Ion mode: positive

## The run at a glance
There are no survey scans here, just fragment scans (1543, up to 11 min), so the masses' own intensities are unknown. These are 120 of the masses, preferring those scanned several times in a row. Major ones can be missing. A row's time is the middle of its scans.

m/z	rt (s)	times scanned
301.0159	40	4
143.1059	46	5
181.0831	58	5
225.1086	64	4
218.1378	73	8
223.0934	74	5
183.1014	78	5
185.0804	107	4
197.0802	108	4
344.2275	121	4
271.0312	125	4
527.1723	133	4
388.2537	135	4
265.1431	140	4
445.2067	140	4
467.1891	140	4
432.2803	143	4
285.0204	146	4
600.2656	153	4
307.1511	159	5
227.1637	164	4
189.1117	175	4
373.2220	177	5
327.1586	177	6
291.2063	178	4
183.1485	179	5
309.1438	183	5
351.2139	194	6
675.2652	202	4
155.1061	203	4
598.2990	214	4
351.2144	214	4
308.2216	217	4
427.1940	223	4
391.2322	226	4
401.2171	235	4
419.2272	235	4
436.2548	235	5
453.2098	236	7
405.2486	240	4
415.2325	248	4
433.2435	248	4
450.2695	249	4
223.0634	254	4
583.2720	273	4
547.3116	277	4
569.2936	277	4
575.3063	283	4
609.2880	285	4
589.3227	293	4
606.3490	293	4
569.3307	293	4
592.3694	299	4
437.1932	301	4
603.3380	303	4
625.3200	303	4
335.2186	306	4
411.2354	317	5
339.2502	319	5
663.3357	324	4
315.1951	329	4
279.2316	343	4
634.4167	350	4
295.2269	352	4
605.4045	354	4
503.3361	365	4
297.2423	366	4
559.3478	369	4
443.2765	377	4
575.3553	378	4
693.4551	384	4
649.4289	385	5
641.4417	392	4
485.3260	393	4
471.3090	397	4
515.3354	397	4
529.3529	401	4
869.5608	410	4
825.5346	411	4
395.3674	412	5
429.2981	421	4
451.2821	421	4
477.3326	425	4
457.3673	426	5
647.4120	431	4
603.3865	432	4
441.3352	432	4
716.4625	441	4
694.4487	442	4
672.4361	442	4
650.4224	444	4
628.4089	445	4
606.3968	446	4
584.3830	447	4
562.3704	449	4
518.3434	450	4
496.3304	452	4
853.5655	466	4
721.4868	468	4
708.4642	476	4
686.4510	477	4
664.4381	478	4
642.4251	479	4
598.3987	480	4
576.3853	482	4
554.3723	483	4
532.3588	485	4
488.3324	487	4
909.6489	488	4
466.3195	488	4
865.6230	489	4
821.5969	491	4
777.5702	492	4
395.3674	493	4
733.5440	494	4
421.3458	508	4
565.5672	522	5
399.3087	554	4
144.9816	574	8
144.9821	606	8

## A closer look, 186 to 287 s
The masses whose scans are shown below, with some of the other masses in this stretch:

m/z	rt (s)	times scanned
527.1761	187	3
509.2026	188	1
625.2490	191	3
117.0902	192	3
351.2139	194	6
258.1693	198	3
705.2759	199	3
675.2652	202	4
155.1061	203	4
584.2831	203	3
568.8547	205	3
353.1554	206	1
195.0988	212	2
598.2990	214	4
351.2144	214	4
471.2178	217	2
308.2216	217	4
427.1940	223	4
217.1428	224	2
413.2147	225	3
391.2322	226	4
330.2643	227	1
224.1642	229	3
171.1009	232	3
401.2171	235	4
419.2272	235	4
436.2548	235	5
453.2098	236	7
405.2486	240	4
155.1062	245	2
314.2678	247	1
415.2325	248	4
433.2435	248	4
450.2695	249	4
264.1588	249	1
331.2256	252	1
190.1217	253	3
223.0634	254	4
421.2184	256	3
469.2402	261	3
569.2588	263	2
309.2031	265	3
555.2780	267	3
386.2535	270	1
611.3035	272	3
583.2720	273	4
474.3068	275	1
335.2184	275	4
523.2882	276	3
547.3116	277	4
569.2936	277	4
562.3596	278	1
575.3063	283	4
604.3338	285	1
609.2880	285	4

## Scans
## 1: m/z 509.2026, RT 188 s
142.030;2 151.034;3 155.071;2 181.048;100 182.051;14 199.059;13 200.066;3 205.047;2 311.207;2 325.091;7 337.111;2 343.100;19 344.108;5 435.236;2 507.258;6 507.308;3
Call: Ion C25H33O11+, likely [M+H]+ of C25H32O11; structure open.
Peak assignments:
  181.048 C9H9O4+
  325.091 C15H17O8+
  343.100 C15H19O9+

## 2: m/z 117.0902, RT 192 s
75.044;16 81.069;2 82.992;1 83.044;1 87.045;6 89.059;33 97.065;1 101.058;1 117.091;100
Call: Ion C6H13O2+, likely [M+H]+ of C6H12O2; structure open. Class: Fatty Acyls.
Structure candidates for C6H12O2 [M+H]+, most likely first:
  0.37 hexanoate, CCCCCC(=O)O
  0.07 4-Methylvaleric acid, CC(C)CCC(=O)O
  0.04 2-Methylvaleric Acid, CCCC(C)C(=O)O
  0.03 2,2-dimethylbutyric acid, CCC(C)(C)C(=O)O
  0.03 2-ethylbutyric acid, CCC(CC)C(=O)O
  0.46 none of these
Peak assignments:
  75.044 C3H7O2+
  81.069 C6H9+
  87.045 C4H7O2+
  89.059 C4H9O2+
  117.091 precursor

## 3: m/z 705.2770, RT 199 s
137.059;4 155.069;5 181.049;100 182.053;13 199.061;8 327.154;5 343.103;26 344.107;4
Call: The ion is C35H45O15+. Class: Lignan glycosides.
Peak assignments:
  181.049 C9H9O4+
  199.061 C9H11O5+
  343.103 C15H19O9+

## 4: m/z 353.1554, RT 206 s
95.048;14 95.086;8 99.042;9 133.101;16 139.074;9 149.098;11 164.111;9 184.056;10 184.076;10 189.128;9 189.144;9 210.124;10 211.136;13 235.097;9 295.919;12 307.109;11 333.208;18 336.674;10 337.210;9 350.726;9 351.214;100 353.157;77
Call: Small ions: 133.101 C10H13+.

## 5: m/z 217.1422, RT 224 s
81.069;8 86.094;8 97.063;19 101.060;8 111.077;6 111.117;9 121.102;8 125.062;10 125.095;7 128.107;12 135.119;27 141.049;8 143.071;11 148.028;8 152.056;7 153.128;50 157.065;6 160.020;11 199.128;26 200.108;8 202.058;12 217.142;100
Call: The ion is C11H21O4+. This scan alone may not settle the call.

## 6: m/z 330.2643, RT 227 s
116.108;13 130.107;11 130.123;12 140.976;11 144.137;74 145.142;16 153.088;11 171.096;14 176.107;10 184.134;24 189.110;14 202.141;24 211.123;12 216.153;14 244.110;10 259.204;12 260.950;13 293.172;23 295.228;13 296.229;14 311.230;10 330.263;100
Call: The ion is C18H36NO4+. This scan alone may not settle the call. Much of the strong signal is not assigned to this ion.

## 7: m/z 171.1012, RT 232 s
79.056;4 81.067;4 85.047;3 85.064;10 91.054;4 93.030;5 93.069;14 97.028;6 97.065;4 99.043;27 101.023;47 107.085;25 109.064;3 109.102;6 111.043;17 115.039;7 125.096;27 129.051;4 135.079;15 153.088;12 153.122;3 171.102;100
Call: Ion C9H15O3+, likely [M+H]+ of C9H14O3; structure open.
Peak assignments:
  85.064 C5H9O+
  91.054 C7H7+
  93.069 C7H9+
  97.028 C5H5O2+
  97.065 C6H9O+
  99.043 C5H7O2+
  101.023 C4H5O3+
  107.085 C8H11+
  111.043 C6H7O2+
  115.039 C5H7O3+
  125.096 C8H13O+
  171.102 precursor

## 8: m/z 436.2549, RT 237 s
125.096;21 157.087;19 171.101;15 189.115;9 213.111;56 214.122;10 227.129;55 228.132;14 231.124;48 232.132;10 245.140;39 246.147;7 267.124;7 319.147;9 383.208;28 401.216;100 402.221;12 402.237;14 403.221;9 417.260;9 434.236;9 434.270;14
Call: The ion is C20H38NO9+. Class: Glycerolipids.
Peak assignments:
  125.096 C8H13O+
  171.101 C9H15O3+
  213.111 C11H17O4+
  214.122 C14H16NO+
  227.129 C15H17NO+•
  401.216 C20H33O8+

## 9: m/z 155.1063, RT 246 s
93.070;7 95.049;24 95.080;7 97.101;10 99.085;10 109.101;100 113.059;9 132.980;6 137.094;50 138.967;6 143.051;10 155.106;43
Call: Ion C9H15O2+, likely [M+H]+ of C9H14O2; structure open.
Structure candidates for C9H14O2 [M+H]+, most likely first:
  0.43 2-nonen-4-olide, CCCCCC1C=CC(=O)O1
  0.05 2-butan-2-yl-2,3-dihydropyran-6-one, CCC(C)C1CC=CC(=O)O1
  0.03 2-butyl-3-methyl-2H-furan-5-one, CCCCC1OC(=O)C=C1C
  0.49 none of these
Peak assignments:
  93.070 C7H9+
  95.049 C6H7O+
  97.101 C7H13+
  109.101 C8H13+
  113.059 C6H9O2+
  155.106 precursor

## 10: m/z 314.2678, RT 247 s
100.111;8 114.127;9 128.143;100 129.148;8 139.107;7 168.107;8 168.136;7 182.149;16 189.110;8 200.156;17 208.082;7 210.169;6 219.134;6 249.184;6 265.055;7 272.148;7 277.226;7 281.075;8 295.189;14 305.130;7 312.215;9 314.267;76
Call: Small ions: 128.143 C8H18N+, 114.127 C7H16N+, 100.111 C6H14N+. Candidate ion formulas, none certain: C18H36NO3+, score 0.12.

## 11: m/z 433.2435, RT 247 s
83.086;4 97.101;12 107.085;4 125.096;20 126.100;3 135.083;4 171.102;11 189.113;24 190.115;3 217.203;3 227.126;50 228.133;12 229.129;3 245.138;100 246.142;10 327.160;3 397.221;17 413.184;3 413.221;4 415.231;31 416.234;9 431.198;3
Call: Best ion formula, uncertain: C21H37O9+.
Peak assignments:
  83.086 C6H11+
  97.101 C7H13+
  107.085 C8H11+
  125.096 C8H13O+
  171.102 C9H15O3+
  189.113 C9H17O4+
  227.126 C12H19O4+
  245.138 C12H21O5+
  397.221 C21H33O7+
  415.231 C21H35O8+

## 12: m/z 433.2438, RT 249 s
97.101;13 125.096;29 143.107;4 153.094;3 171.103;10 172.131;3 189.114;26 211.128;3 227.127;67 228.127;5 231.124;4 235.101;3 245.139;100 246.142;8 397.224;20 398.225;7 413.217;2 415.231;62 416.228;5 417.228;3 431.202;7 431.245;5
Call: Best ion formula, uncertain: C21H37O9+.
Peak assignments:
  97.101 C7H13+
  125.096 C8H13O+
  143.107 C8H15O2+
  227.127 C12H19O4+
  245.139 C12H21O5+
  415.231 C21H35O8+

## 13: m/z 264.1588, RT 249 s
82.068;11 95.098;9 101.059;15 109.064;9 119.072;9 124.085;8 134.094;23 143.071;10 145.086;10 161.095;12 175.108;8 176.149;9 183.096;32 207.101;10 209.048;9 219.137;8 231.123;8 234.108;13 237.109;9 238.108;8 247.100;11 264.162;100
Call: Mass differences fit CH3NO to 219.137. Small ions: 145.086 C7H13O3+, 143.071 C7H11O3+.

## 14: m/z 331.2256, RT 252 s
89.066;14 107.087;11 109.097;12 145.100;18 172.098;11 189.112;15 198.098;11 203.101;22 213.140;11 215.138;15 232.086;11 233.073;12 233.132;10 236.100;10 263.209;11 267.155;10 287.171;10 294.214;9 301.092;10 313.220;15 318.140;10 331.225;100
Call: Best ion formula, uncertain: C21H31O3+. This spectrum alone may not be enough to confirm it.

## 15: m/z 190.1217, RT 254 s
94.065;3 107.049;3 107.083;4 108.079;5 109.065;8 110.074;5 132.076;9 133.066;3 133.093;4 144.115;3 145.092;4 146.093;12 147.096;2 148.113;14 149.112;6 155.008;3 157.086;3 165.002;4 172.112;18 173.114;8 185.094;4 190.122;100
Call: Best ion formula, uncertain: C12H16NO+. This scan alone may not settle the call.

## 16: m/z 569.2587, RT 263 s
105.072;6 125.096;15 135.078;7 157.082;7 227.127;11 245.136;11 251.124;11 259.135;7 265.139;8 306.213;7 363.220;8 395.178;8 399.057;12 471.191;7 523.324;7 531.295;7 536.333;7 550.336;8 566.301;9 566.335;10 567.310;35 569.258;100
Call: Small ions: 125.096 C8H13O+.

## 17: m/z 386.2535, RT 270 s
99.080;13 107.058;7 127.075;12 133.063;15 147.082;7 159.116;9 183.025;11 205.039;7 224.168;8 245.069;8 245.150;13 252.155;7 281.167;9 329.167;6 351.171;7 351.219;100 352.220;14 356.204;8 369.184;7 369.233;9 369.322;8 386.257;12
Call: Small ions: 159.116 C12H15+, 127.075 C7H11O2+, 99.080 C6H11O+.

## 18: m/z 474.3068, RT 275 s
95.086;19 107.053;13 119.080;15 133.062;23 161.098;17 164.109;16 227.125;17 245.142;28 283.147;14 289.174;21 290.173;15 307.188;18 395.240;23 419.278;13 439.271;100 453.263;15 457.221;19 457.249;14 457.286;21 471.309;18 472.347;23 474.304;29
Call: Small ions: 95.086 C7H11+.

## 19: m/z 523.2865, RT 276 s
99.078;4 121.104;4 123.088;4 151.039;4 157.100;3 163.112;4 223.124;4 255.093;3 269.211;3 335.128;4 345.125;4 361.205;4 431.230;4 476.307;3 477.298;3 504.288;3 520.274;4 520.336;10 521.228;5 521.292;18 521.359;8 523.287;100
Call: Small ions: 163.112 C11H15O+.

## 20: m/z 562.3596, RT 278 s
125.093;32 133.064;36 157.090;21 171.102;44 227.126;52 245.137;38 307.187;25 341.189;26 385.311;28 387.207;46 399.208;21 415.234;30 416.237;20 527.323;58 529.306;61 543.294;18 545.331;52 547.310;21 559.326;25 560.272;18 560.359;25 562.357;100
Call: Mass differences fit NH3 to 545.331, H2O + NH3 to 527.323. Small ions: 171.102 C9H15O3+.

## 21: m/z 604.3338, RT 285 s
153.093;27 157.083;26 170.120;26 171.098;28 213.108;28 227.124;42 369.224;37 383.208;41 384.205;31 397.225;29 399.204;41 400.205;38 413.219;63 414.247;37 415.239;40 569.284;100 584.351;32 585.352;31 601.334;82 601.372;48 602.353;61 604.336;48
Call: Not annotated.

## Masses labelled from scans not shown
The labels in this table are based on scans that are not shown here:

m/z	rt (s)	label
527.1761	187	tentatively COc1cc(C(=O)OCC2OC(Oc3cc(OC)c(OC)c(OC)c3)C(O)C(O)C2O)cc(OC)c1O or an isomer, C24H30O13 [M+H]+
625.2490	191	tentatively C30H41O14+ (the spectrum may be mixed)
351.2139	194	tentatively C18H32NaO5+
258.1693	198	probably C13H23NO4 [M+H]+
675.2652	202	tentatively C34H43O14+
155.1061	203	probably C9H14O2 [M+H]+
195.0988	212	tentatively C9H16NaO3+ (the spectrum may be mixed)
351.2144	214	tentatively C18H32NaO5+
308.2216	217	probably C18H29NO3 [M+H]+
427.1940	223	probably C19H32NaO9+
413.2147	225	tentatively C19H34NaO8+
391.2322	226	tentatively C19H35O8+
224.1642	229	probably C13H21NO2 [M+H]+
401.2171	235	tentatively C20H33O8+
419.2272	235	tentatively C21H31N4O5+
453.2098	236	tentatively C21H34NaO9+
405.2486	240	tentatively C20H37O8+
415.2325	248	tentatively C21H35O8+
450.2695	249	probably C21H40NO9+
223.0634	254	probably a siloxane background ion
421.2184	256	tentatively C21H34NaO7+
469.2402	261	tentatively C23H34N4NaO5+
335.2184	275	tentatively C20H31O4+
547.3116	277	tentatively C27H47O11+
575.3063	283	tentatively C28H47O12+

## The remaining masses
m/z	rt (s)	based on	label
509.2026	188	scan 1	probably C25H32O11 [M+H]+
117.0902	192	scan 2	probably C6H12O2 [M+H]+
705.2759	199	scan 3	C35H45O15+
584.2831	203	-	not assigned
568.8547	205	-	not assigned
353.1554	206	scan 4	not assigned
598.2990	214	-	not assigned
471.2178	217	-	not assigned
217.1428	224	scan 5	probably C11H21O4+
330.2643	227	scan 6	probably C18H36NO4+ (the spectrum may be mixed)
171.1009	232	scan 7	probably C9H14O3 [M+H]+
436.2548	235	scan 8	C20H38NO9+
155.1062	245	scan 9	probably C9H14O2 [M+H]+
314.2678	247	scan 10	not assigned
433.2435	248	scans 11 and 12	tentatively C21H37O9+
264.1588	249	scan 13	not assigned
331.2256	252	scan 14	tentatively C21H31O3+
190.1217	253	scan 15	tentatively C12H16NO+
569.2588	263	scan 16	not assigned
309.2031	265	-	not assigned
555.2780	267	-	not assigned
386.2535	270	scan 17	not assigned
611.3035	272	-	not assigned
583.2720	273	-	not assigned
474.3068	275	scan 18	not assigned
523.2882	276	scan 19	not assigned
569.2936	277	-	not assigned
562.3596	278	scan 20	not assigned
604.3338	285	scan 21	not assigned
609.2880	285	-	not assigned